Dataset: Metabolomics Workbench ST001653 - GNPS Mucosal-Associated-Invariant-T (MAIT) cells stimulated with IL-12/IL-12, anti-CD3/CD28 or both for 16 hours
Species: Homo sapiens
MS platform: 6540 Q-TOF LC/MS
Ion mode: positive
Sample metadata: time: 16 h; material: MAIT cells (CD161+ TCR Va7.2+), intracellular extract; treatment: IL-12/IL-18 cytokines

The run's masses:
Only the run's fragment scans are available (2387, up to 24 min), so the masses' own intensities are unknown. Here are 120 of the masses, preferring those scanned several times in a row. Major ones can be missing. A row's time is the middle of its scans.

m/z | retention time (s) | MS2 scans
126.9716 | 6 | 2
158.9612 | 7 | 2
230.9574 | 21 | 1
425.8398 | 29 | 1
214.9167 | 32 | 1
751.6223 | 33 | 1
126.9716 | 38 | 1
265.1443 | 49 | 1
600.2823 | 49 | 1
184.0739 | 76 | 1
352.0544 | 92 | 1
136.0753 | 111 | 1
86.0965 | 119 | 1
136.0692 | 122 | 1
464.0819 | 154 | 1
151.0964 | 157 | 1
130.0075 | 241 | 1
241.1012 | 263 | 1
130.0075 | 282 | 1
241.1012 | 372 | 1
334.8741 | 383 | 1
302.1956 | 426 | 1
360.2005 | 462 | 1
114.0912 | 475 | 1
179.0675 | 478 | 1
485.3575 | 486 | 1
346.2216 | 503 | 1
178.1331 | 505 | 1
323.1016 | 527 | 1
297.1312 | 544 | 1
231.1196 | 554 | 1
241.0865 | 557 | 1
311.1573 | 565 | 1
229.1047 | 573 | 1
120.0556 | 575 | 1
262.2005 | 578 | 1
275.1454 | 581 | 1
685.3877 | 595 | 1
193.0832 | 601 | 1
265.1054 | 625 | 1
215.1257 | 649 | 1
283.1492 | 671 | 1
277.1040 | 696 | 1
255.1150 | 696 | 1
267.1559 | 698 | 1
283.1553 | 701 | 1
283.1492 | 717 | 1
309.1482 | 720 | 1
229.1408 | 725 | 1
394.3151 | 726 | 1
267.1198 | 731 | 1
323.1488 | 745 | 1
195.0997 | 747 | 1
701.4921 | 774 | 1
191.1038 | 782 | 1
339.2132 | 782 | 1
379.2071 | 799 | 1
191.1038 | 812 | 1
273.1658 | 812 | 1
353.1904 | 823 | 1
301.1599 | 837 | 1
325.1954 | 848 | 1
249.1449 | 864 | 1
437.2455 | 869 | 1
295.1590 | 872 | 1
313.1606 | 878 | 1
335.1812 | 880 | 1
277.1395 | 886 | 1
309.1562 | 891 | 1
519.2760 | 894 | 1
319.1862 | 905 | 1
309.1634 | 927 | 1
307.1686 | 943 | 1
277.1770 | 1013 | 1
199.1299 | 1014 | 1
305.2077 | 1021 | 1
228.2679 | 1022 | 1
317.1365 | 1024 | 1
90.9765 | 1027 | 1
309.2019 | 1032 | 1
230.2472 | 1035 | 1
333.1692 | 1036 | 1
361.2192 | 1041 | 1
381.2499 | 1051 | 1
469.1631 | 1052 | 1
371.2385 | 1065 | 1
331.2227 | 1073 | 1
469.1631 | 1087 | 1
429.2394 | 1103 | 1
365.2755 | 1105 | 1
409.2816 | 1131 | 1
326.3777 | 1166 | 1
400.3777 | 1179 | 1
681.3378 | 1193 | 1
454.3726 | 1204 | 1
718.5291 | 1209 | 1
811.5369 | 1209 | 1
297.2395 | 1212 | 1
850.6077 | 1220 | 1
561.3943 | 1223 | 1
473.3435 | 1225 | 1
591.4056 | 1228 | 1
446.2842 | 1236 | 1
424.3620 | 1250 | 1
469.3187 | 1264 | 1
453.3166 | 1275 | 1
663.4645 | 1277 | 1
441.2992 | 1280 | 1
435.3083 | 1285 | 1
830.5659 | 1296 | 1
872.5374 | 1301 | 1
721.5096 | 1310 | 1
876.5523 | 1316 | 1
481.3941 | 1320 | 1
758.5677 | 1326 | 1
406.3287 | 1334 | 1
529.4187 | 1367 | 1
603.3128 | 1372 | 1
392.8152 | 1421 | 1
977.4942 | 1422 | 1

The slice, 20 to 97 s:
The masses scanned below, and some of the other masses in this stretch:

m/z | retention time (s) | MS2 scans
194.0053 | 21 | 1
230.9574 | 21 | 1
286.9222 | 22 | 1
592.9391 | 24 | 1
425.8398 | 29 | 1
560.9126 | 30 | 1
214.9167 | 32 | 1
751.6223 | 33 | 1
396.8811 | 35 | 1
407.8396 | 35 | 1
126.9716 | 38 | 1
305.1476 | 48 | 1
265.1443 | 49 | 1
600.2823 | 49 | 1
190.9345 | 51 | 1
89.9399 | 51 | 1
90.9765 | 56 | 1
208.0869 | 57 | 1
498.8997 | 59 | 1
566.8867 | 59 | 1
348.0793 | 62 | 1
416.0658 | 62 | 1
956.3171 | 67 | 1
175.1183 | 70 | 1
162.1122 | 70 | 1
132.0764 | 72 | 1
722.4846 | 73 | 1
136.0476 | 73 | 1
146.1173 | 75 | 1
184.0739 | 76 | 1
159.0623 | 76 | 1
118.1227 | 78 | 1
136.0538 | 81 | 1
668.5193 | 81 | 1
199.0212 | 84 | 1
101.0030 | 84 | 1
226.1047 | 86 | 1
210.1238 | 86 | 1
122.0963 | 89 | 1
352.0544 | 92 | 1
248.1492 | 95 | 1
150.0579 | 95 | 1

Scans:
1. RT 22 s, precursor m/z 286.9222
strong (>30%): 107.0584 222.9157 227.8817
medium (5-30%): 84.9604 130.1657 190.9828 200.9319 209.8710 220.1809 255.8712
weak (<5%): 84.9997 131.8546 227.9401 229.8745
Likely inorganic or metal-containing ion.

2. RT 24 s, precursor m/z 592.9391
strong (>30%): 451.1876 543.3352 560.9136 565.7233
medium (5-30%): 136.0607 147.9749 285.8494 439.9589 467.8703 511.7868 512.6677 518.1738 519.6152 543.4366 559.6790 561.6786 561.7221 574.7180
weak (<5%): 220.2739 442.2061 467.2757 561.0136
Likely inorganic or metal-containing ion.

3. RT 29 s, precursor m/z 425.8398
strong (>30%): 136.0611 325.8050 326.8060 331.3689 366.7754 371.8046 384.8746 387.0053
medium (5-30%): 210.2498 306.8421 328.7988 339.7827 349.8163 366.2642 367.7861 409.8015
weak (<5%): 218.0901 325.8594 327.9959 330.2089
Likely inorganic or metal-containing ion.

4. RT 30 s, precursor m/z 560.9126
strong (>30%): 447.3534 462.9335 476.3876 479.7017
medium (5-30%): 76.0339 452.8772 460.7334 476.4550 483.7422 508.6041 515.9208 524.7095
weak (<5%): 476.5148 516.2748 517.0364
Likely inorganic or metal-containing ion.

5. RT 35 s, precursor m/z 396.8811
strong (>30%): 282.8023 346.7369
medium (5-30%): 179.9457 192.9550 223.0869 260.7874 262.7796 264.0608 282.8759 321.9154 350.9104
Likely inorganic or metal-containing ion.

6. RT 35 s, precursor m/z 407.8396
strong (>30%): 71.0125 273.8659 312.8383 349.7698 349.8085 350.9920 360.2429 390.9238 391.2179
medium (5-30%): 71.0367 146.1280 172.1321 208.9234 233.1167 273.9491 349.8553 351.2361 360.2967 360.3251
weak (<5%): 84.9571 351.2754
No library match. No formula scored well.

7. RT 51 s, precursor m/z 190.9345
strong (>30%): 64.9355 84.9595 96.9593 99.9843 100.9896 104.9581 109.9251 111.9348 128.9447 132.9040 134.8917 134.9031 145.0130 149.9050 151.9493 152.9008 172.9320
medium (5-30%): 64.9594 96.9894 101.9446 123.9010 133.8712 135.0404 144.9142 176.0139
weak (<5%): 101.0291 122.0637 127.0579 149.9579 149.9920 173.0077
Likely inorganic or metal-containing ion.

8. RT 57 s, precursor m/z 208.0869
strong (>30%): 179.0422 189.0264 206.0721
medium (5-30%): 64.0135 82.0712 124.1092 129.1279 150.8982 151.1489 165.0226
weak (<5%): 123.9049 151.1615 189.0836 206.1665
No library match. No formula scored well.

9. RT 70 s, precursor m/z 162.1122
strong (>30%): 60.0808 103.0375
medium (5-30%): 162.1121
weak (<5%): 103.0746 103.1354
Ion formula C7H16NO3+; adduct and structure open.

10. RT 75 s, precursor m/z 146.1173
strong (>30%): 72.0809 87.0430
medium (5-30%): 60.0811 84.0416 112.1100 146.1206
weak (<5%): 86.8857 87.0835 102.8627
Ion formula C7H16NO2+; adduct and structure open.
Assigned peaks: 60.0811 C3H10N+ (loss of C4H6O2); 72.0809 C4H10N+ (loss of C3H6O2); 87.0430 C4H7O2+ (loss of C3H9N)

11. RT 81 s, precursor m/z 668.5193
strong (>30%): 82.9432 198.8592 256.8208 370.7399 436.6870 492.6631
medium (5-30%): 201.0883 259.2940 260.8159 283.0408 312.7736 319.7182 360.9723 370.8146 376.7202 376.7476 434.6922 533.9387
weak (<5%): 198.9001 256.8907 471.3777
Likely inorganic or metal-containing ion.

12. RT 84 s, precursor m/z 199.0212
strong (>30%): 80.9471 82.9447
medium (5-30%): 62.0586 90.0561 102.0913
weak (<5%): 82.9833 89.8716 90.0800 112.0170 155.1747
Likely inorganic or metal-containing ion.

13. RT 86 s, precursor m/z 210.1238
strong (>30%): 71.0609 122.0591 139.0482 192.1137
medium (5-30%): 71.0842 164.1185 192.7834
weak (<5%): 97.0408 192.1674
C10H16N3O2+; most likely C10H15N3O2 as [M+H]+. No structure assigned.
Assigned peaks: 71.0609 C3H7N2+; 122.0591 C7H8NO+ (loss of C3H8N2O); 164.1185 C9H14N3+ (loss of CH2O2); 192.1137 C10H14N3O+ (loss of H2O)

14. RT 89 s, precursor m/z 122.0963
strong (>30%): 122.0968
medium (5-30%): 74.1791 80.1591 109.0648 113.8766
Ion formula C8H12N+; adduct and structure open. This scan alone may not settle the call.

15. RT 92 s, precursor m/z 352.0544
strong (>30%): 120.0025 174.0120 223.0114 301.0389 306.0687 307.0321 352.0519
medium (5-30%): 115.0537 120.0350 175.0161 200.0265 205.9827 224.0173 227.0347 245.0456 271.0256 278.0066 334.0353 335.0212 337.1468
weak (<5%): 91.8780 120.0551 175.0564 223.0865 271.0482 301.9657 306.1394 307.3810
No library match. No formula scored well. Precursor loses CH3NO to 307.0321, C5H7NO3 to 223.0114.

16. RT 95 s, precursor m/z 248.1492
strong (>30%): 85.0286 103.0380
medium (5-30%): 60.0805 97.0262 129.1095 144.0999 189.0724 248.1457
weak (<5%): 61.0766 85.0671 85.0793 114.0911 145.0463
[M+H]+ of CAR 4:0;O, C11H21NO5; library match, given at the level the spectrum supports. The places of the oxygens and of any double bond are not determined. Compound class: acylcarnitine.
Assigned peaks: 60.0805 C3H10N+; 85.0286 C4H5O2+; 103.0380 C4H7O3+

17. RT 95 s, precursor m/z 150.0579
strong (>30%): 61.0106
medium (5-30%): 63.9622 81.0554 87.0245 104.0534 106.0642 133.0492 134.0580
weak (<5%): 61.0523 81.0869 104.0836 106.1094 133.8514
C5H12NO2S+; most likely C5H11NO2S as [M+H]+. No structure assigned. Likely class: Carboxylic acids and derivatives.
Structure candidates for C5H11NO2S [M+H]+, most likely first: 27% Methionine, CSCCC(N)C(=O)O; 5% 2-(2-sulfanylethylamino)propanoic acid, CC(NCCS)C(=O)O; 68% not listed
Assigned peaks: 61.0106 C2H5S+ (loss of C3H7NO2); 104.0534 C4H10NS+ (loss of CH2O2)

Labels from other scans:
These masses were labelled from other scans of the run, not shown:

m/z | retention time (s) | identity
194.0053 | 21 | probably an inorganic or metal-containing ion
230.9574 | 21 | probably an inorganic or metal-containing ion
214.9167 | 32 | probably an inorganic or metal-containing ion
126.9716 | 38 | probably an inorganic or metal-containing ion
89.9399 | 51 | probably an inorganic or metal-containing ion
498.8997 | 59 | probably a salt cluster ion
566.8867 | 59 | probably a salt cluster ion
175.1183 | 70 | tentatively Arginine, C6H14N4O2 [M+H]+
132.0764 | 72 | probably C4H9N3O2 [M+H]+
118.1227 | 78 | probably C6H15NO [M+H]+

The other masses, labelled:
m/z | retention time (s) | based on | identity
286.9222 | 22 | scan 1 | probably an inorganic or metal-containing ion
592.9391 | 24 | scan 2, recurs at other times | probably an inorganic or metal-containing ion (perhaps background, or a peak's tail)
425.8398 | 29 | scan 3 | probably an inorganic or metal-containing ion
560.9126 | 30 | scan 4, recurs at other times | probably an inorganic or metal-containing ion (perhaps background, or a peak's tail)
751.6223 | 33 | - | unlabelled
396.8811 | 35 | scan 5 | probably an inorganic or metal-containing ion
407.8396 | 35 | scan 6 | unlabelled
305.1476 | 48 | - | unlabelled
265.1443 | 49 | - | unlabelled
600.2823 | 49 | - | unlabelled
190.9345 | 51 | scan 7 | probably an inorganic or metal-containing ion
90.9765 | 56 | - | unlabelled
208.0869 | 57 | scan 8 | unlabelled
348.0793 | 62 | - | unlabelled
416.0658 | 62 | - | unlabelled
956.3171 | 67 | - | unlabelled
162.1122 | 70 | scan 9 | probably C7H16NO3+
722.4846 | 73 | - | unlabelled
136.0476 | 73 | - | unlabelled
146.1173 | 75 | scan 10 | C7H16NO2+
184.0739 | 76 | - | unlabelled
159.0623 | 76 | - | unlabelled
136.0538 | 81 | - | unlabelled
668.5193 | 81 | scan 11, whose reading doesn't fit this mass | unlabelled
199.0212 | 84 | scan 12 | probably an inorganic or metal-containing ion
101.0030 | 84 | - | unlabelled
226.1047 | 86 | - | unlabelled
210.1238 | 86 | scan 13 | probably C10H15N3O2 [M+H]+
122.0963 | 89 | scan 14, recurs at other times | probably C8H12N+ (perhaps background, or a peak's tail)
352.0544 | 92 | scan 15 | unlabelled
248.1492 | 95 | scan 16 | putatively CAR 4:0;O, C11H21NO5 [M+H]+
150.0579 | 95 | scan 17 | probably C5H11NO2S [M+H]+